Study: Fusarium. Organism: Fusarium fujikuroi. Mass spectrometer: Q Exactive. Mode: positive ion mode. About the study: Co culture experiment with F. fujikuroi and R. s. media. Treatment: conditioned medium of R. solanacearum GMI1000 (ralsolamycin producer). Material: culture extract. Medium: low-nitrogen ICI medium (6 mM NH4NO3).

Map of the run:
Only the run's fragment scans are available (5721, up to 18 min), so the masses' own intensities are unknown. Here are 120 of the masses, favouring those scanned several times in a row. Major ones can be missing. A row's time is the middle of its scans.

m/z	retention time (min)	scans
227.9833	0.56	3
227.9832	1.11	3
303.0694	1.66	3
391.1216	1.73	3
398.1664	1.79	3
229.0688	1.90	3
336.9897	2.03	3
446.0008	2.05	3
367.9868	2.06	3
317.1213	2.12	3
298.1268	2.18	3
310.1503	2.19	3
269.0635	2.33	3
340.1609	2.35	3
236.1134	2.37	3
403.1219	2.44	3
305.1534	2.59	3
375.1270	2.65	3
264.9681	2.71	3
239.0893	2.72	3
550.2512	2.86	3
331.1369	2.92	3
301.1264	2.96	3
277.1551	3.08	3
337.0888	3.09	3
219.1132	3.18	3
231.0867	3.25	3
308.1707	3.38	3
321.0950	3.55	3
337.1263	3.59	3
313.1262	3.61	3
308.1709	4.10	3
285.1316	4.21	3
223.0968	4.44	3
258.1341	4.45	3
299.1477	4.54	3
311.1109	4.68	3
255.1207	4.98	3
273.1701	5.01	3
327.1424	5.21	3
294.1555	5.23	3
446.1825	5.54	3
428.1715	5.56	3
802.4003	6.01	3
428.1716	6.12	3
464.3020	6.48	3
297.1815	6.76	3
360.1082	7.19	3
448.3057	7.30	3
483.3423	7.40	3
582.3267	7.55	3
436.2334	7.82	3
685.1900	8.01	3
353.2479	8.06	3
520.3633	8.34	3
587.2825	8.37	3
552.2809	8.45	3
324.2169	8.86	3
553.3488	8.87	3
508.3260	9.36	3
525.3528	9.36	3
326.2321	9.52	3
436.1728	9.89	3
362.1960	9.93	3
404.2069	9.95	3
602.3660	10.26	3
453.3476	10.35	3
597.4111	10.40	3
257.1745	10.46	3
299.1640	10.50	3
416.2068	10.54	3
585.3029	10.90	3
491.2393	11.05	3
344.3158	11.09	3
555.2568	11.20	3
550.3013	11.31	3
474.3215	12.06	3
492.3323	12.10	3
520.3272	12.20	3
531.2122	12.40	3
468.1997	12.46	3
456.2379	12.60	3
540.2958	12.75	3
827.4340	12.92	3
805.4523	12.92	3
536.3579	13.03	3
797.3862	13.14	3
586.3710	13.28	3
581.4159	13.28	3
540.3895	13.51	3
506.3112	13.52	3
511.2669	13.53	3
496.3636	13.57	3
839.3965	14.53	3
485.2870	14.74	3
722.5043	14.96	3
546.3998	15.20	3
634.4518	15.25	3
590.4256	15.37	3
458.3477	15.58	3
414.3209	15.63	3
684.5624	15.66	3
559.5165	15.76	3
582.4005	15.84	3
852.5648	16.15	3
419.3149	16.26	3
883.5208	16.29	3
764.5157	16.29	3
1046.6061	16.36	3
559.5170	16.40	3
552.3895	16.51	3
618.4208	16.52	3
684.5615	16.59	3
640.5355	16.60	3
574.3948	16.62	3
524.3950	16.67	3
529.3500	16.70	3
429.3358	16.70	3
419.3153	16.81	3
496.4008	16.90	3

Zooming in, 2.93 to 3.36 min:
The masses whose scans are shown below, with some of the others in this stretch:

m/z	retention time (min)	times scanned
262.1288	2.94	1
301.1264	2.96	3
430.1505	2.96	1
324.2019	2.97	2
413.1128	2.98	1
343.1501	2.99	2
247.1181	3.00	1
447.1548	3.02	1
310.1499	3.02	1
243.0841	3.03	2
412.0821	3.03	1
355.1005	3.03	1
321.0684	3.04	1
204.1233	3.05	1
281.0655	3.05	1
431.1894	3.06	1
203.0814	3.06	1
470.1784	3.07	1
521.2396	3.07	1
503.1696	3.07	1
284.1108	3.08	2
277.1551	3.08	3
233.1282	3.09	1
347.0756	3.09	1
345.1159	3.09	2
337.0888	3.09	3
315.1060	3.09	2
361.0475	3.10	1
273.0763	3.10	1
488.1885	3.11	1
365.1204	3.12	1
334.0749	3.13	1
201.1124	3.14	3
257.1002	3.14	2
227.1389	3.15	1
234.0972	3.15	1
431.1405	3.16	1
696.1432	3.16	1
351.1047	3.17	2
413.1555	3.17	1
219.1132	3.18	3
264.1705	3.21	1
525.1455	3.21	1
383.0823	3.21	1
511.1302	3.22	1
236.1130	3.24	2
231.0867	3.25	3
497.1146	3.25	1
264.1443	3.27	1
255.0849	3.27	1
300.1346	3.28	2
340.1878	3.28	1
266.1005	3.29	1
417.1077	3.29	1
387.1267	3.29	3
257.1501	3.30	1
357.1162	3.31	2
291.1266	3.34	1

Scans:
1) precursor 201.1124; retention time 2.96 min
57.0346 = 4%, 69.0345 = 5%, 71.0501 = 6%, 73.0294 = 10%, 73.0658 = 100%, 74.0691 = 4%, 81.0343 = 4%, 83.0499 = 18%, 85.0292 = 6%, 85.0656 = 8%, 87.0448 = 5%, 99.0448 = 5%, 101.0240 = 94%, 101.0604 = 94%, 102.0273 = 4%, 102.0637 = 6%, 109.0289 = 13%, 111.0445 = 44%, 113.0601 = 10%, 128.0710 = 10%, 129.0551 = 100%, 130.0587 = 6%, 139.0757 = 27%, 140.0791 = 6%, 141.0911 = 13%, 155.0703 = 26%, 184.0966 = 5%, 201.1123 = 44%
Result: Ion formula C10H17O4+; adduct and structure open.
Fragment ions:
  201.1123 C10H17O4+ precursor
  155.0703 C8H11O3+ (C2H6O lost)
  141.0911 C8H13O2+ (C2H4O2 lost)
  139.0757 C8H11O2+ (C2H6O2 lost)
  129.0551 C6H9O3+ (C4H8O lost)
  113.0601 C6H9O2+ (C4H8O2 lost)
  111.0445 C6H7O2+ (C4H10O2 lost)
  109.0289 C6H5O2+
  101.0604 C5H9O2+
  101.0240 C4H5O3+
  99.0448 C5H7O2+
  87.0448 C4H7O2+
  85.0656 C5H9O+
  85.0292 C4H5O2+
  83.0499 C5H7O+
  81.0343 C5H5O+
  73.0658 C4H9O+
  73.0294 C3H5O2+
  71.0501 C4H7O+
  69.0345 C4H5O+
  57.0346 C3H5O+

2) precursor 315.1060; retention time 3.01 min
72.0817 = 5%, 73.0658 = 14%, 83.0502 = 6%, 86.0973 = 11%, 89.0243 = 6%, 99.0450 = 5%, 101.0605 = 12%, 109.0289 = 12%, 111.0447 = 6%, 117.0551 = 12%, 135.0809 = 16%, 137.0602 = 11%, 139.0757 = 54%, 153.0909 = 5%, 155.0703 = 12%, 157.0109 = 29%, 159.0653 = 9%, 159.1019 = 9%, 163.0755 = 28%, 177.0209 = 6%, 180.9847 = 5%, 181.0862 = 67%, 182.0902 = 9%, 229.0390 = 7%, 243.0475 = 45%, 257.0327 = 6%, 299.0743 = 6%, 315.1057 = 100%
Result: Mass differences fit C6H8O6 to 139.0757. Low-mass fragments fit 159.1019 C8H15O3+, 135.0809 C9H11O+, 117.0551 C5H9O3+, 111.0447 C6H7O2+, 109.0289 C6H5O2+, 101.0605 C5H9O2+, 99.0450 C5H7O2+, 89.0243 C3H5O3+, 86.0973 C5H12N+, 72.0817 C4H10N+. Possible markers: 86.0973 (leucine or isoleucine immonium). No confident formula. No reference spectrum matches.

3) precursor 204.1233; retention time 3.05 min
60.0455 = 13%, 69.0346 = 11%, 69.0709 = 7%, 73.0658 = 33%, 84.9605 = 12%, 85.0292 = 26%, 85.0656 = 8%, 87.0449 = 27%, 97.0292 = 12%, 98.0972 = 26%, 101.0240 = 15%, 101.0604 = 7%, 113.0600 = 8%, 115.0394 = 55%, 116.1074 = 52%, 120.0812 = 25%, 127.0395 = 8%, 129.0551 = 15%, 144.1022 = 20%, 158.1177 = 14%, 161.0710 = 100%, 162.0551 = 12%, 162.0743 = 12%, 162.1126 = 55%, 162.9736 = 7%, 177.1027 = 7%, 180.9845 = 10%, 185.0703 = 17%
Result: Ion formula C9H18NO4+; adduct and structure open. Class: Carboxylic acids and derivatives.
Fragment ions:
  162.1126 C7H16NO3+ (C2H2O lost)
  158.1177 C8H16NO2+ (CH2O2 lost)
  144.1022 C7H14NO2+ (C2H4O2 lost)
  129.0551 C6H9O3+ (C3H9NO lost)
  127.0395 C6H7O3+
  120.0812 C8H10N+
  116.1074 C6H14NO+ (C3H4O3 lost)
  115.0394 C5H7O3+ (C4H11NO lost)
  113.0600 C6H9O2+ (C3H9NO2 lost)
  101.0604 C5H9O2+
  101.0240 C4H5O3+
  98.0972 C6H12N+
  97.0292 C5H5O2+
  87.0449 C4H7O2+
  85.0656 C5H9O+
  85.0292 C4H5O2+
  73.0658 C4H9O+
  69.0709 C5H9+
  69.0346 C4H5O+
  60.0455 C2H6NO+

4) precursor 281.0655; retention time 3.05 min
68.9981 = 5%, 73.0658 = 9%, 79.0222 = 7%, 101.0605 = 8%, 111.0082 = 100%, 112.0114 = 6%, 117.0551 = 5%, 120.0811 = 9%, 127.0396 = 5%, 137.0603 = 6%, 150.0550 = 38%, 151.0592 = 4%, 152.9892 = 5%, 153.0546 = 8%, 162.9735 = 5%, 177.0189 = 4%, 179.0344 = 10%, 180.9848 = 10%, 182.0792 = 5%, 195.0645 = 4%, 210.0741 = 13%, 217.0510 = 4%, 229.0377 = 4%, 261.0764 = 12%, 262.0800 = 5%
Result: Tentative composition C13H13O7+.
Fragment ions:
  217.0510 C12H9O4+ (CH2O2 + H2O lost)
  179.0344 C9H7O4+
  177.0189 C9H5O4+
  153.0546 C8H9O3+
  137.0603 C8H9O2+
  127.0396 C6H7O3+
  117.0551 C5H9O3+
  111.0082 C5H3O3+
  101.0605 C5H9O2+
  68.9981 C3HO2+

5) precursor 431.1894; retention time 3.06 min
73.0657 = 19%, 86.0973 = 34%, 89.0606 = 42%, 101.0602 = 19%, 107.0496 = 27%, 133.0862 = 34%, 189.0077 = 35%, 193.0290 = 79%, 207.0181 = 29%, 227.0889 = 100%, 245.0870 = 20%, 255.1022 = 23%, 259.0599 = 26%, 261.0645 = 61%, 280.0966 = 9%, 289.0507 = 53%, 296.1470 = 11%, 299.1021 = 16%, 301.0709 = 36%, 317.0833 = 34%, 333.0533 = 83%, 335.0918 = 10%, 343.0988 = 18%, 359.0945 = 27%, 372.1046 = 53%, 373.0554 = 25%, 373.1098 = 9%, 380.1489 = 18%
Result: Low-mass fragments fit 133.0862 C6H13O3+, 107.0496 C7H7O+, 101.0602 C5H9O2+, 89.0606 C4H9O2+, 86.0973 C5H12N+, 73.0657 C4H9O+. Possible markers: 133.0862 (polyethylene glycol unit), 89.0606 (polyethylene glycol unit), 86.0973 (leucine or isoleucine immonium). No confident formula. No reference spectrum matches.

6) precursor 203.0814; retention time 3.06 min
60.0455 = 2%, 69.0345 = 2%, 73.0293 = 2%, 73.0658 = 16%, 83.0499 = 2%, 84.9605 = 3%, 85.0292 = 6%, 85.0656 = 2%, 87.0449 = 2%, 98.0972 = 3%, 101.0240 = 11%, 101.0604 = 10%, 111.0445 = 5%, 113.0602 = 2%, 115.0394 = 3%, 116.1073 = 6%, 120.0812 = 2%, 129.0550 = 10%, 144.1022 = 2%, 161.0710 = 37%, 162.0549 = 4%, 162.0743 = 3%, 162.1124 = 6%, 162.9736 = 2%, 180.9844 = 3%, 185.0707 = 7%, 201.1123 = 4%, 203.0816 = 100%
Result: Ion C11H11N2O2+, likely [M+H]+ of C11H10N2O2; structure open.

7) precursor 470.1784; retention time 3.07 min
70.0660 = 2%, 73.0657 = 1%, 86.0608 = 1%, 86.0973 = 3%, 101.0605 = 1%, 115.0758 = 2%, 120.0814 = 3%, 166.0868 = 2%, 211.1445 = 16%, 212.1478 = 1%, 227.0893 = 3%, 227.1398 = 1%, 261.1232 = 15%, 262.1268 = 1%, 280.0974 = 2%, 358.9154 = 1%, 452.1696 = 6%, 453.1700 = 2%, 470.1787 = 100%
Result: Tentative composition C23H29NNaO8+. This ion alone may not settle the call.

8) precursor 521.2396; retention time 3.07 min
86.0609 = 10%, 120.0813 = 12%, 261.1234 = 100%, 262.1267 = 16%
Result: Ion formula C28H33N4O6+; adduct and structure open. Class: Carboxylic acids and derivatives.
Fragment ions:
  261.1234 C14H17N2O3+
  120.0813 C8H10N+
  86.0609 C4H8NO+

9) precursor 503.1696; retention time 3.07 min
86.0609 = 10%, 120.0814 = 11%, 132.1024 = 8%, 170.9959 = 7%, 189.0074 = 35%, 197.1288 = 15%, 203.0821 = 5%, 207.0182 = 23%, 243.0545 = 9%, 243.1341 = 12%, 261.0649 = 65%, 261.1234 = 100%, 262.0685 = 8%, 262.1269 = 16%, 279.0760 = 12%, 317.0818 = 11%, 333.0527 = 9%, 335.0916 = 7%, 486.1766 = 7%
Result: Low-mass fragments fit 132.1024 C6H14NO2+, 120.0814 C8H10N+, 86.0609 C4H8NO+. No confident formula. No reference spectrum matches.

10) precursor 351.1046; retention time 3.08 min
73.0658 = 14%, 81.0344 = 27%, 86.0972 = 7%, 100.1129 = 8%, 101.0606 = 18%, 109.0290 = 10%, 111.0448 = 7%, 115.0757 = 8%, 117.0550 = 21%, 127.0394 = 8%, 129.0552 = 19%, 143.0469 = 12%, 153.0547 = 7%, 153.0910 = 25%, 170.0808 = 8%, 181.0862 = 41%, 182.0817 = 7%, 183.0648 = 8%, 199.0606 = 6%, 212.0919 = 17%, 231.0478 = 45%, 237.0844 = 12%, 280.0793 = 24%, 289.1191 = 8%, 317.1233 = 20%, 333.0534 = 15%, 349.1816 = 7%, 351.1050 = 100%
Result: Low-mass fragments fit 129.0552 C6H9O3+, 127.0394 C6H7O3+, 117.0550 C5H9O3+, 115.0757 C6H11O2+, 111.0448 C6H7O2+, 109.0290 C6H5O2+, 101.0606 C5H9O2+, 100.1129 C6H14N+, 86.0972 C5H12N+, 81.0344 C5H5O+, 73.0658 C4H9O+. Possible markers: 86.0972 (leucine or isoleucine immonium). No confident formula. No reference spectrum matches.

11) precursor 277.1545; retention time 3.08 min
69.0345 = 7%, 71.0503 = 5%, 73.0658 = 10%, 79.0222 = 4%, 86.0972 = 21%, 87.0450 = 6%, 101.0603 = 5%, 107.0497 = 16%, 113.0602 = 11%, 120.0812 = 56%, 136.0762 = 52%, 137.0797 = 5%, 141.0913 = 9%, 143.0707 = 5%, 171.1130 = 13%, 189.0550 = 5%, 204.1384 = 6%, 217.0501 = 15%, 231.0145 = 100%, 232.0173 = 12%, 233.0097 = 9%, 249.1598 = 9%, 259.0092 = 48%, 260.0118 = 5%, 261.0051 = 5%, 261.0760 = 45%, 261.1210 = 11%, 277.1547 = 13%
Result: Ion formula C15H21N2O3+; adduct and structure open. Much of the strong signal is not assigned to this ion.

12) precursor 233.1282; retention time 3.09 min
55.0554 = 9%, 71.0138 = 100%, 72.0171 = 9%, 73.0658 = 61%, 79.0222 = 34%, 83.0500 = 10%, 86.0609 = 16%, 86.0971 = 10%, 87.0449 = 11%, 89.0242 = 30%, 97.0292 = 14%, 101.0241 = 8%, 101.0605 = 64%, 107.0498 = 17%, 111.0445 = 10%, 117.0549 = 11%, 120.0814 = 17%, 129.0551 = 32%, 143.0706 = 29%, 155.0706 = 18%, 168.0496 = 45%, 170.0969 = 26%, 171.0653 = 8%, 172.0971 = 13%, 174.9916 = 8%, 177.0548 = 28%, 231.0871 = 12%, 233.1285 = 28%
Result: Tentative composition C13H17N2O2+. Possibly formed in the source.
Fragment ions:
  233.1285 C13H17N2O2+ precursor
  170.0969 C12H12N+ (CH5NO2 lost)
  120.0814 C8H10N+
  111.0445 C6H7O2+
  107.0498 C7H7O+
  101.0605 C5H9O2+
  97.0292 C5H5O2+
  87.0449 C4H7O2+
  86.0971 C5H12N+
  86.0609 C4H8NO+
  83.0500 C5H7O+
  73.0658 C4H9O+
  71.0138 C3H3O2+

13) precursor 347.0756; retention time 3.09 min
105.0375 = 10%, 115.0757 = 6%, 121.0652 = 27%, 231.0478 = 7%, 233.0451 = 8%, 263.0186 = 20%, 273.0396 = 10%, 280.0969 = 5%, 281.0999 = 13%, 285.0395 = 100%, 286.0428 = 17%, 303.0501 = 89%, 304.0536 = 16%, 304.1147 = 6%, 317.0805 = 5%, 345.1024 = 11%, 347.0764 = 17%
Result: Ion C17H15O8+, likely [M+H]+ of C17H14O8; structure open.
Fragment ions:
  347.0764 C17H15O8+ precursor
  303.0501 C15H11O7+ (C2H4O lost)
  285.0395 C15H9O6+ (C2H6O2 lost)
  273.0396 C14H9O6+ (C3H6O2 lost)
  263.0186 C12H7O7+ (C5H8O lost)
  233.0451 C12H9O5+
  121.0652 C8H9O+

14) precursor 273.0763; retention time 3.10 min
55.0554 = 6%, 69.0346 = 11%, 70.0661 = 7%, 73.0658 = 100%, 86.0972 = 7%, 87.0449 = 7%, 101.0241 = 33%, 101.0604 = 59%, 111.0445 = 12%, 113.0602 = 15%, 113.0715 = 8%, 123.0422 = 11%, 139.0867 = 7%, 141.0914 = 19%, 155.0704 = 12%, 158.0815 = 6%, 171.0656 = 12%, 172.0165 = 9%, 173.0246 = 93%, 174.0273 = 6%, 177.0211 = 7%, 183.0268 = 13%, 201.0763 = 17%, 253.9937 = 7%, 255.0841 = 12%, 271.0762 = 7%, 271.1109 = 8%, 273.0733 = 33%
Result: Low-mass fragments fit 113.0715 C5H9N2O+, 111.0445 C6H7O2+, 101.0604 C5H9O2+, 101.0241 C4H5O3+, 87.0449 C4H7O2+, 86.0972 C5H12N+. No confident formula. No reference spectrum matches.

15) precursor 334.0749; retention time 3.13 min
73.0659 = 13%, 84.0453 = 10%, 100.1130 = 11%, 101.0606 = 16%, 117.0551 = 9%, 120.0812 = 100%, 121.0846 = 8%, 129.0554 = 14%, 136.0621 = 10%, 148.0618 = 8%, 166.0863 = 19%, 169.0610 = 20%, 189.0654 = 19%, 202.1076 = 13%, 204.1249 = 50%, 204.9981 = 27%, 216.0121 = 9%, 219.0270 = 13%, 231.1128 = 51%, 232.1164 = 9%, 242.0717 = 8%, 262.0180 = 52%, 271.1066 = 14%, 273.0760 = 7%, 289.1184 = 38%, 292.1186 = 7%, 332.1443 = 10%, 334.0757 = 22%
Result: Low-mass fragments fit 169.0610 C7H9N2O3+, 136.0621 C5H6N5+, 129.0554 C6H9O3+, 120.0812 C8H10N+, 117.0551 C5H9O3+, 101.0606 C5H9O2+, 100.1130 C6H14N+, 84.0453 C4H6NO+. Possible markers: 120.0812 (phenylalanine immonium). No confident formula. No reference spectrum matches.

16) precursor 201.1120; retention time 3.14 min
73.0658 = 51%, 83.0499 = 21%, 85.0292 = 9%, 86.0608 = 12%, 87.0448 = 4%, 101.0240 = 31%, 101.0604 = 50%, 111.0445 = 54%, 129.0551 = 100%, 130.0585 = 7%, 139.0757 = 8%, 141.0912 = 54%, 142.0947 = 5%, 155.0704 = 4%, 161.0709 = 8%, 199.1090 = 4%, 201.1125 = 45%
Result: Ion formula C10H17O4+; adduct and structure open.
Fragment ions:
  155.0704 C8H11O3+ (C2H6O lost)
  141.0912 C8H13O2+ (C2H4O2 lost)
  139.0757 C8H11O2+ (C2H6O2 lost)
  129.0551 C6H9O3+ (C4H8O lost)
  111.0445 C6H7O2+ (C4H10O2 lost)
  101.0604 C5H9O2+
  101.0240 C4H5O3+
  87.0448 C4H7O2+
  85.0292 C4H5O2+
  83.0499 C5H7O+
  73.0658 C4H9O+

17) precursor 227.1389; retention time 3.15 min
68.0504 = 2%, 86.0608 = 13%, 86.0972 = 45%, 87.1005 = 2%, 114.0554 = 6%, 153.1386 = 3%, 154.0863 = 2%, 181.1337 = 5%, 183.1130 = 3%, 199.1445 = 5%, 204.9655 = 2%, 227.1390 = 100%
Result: Ion formula C11H19N2O3+; adduct and structure open. Class: Carboxylic acids and derivatives.
Fragment ions:
  227.1390 C11H19N2O3+ precursor
  199.1445 C10H19N2O2+ (CO lost)
  183.1130 C9H15N2O2+ (C2H4O lost)
  181.1337 C10H17N2O+ (CH2O2 lost)
  154.0863 C8H12NO2+ (C3H7NO lost)
  153.1386 C9H17N2+ (C2H2O3 lost)
  114.0554 C5H8NO2+
  86.0972 C5H12N+
  86.0608 C4H8NO+
  68.0504 C4H6N+

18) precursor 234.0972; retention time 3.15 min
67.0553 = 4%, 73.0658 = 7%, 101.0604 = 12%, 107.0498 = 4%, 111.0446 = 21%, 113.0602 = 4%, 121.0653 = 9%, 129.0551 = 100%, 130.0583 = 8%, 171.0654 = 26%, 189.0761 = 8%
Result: Ion C9H16NO6+, likely [M+NH4]+ of C9H12O6; structure open.
Fragment ions:
  189.0761 C8H13O5+ (CH3NO lost)
  171.0654 C8H11O4+ (CH5NO2 lost)
  129.0551 C6H9O3+
  121.0653 C8H9O+
  113.0602 C6H9O2+
  111.0446 C6H7O2+
  107.0498 C7H7O+
  101.0604 C5H9O2+
  73.0658 C4H9O+
  67.0553 C5H7+

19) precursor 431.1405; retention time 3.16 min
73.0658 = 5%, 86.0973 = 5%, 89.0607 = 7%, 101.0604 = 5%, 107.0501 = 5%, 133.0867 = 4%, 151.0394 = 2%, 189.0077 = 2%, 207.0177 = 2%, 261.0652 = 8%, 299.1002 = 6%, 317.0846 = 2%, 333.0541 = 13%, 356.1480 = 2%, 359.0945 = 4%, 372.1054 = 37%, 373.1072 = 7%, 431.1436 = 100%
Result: Mass differences fit C5H8O4 to 299.1002. Low-mass fragments fit 133.0867 C6H13O3+, 107.0501 C7H7O+, 101.0604 C5H9O2+, 89.0607 C4H9O2+, 86.0973 C5H12N+. Possible markers: 89.0607 (polyethylene glycol unit). No confident formula. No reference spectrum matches.

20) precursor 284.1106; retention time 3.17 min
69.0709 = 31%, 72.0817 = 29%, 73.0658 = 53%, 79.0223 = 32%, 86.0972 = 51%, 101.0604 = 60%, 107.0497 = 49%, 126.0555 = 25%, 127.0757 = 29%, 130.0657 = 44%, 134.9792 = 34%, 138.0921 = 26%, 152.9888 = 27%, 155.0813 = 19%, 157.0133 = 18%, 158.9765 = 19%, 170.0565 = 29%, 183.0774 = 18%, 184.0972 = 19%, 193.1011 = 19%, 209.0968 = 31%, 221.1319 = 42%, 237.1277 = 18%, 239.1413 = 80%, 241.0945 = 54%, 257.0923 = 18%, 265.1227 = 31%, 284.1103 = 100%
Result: Low-mass fragments fit 138.0921 C8H12NO+, 130.0657 C9H8N+, 127.0757 C7H11O2+, 126.0555 C6H8NO2+, 107.0497 C7H7O+, 101.0604 C5H9O2+, 86.0972 C5H12N+, 73.0658 C4H9O+, 72.0817 C4H10N+. Possible markers: 130.0657 (indole methylene), 86.0972 (leucine or isoleucine immonium). No confident formula. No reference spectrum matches.

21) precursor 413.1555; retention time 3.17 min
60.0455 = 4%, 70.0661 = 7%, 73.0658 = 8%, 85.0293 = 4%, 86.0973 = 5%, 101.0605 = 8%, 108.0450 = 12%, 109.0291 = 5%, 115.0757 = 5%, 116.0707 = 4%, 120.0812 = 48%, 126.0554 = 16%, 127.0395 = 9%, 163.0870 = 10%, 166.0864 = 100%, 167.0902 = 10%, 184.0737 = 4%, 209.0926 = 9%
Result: Low-mass fragments fit 127.0395 C6H7O3+, 126.0554 C6H8NO2+, 120.0812 C8H10N+, 115.0757 C6H11O2+, 109.0291 C6H5O2+, 108.0450 C6H6NO+, 101.0605 C5H9O2+, 86.0973 C5H12N+, 70.0661 C4H8N+. Possible markers: 120.0812 (phenylalanine immonium). Tentative formulas, best first: C18H25N2O9+, score 0.30; C19H29N2O4S2+, score 0.08. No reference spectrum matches.

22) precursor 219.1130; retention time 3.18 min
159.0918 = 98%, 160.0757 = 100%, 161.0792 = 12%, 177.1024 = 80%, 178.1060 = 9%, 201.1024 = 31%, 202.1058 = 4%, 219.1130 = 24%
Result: Ion formula C12H15N2O2+; adduct and structure open. Class: Indoles and derivatives.
Fragment ions:
  219.1130 C12H15N2O2+ precursor
  201.1024 C12H13N2O+ (H2O lost)
  177.1024 C10H13N2O+ (C2H2O lost)
  160.0757 C10H10NO+ (C2H5NO lost)
  159.0918 C10H11N2+ (C2H4O2 lost)

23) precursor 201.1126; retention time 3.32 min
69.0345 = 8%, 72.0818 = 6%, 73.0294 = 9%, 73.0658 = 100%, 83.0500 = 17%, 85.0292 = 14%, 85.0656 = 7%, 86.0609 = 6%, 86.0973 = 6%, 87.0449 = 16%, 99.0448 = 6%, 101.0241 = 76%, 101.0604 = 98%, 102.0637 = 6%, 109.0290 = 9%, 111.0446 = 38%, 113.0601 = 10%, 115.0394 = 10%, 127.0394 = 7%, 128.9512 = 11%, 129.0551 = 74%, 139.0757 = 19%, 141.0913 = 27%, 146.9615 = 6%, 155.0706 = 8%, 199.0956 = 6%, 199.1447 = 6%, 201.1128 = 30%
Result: Ion formula C10H17O4+; adduct and structure open.
Fragment ions:
  201.1128 C10H17O4+ precursor
  155.0706 C8H11O3+ (C2H6O lost)
  141.0913 C8H13O2+ (C2H4O2 lost)
  139.0757 C8H11O2+ (C2H6O2 lost)
  129.0551 C6H9O3+ (C4H8O lost)
  127.0394 C6H7O3+ (C4H10O lost)
  115.0394 C5H7O3+ (C5H10O lost)
  113.0601 C6H9O2+ (C4H8O2 lost)
  111.0446 C6H7O2+ (C4H10O2 lost)
  109.0290 C6H5O2+
  101.0604 C5H9O2+
  101.0241 C4H5O3+
  99.0448 C5H7O2+
  87.0449 C4H7O2+
  85.0656 C5H9O+
  85.0292 C4H5O2+
  83.0500 C5H7O+
  73.0658 C4H9O+
  73.0294 C3H5O2+
  69.0345 C4H5O+

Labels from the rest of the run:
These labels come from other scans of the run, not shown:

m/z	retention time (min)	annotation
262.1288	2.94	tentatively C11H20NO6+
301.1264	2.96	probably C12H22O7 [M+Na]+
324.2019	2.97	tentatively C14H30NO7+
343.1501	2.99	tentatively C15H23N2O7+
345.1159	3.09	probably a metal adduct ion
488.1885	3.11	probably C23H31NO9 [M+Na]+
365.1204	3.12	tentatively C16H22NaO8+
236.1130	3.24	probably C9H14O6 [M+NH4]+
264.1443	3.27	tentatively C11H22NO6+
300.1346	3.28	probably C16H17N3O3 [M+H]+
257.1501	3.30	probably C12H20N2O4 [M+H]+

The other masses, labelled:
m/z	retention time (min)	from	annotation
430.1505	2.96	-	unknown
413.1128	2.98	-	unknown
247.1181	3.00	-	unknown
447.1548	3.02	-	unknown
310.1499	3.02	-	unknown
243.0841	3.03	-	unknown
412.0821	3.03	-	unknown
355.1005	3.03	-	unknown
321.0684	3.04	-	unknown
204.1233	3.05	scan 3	C9H18NO4+
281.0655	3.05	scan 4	tentatively C13H13O7+
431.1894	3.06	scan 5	unknown
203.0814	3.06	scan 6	probably C11H10N2O2 [M+H]+
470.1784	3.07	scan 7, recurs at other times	tentatively C23H29NNaO8+ (perhaps background, or a peak's tail)
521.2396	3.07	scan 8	C28H33N4O6+
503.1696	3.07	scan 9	unknown
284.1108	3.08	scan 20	unknown
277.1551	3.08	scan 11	probably C15H21N2O3+ (the spectrum may be mixed)
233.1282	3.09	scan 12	tentatively C13H17N2O2+
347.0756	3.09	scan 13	probably C17H14O8 [M+H]+
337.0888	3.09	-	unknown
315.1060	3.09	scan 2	unknown
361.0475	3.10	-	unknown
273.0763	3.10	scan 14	unknown
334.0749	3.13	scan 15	unknown
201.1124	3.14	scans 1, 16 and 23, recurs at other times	C10H17O4+ (perhaps background, or a peak's tail)
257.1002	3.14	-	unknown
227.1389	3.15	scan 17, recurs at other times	C11H19N2O3+ (perhaps background, or a peak's tail)
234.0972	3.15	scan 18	probably C9H12O6 [M+NH4]+
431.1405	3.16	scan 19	unknown
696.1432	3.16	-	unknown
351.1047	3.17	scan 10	unknown
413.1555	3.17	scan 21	unknown
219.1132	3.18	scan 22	C12H15N2O2+
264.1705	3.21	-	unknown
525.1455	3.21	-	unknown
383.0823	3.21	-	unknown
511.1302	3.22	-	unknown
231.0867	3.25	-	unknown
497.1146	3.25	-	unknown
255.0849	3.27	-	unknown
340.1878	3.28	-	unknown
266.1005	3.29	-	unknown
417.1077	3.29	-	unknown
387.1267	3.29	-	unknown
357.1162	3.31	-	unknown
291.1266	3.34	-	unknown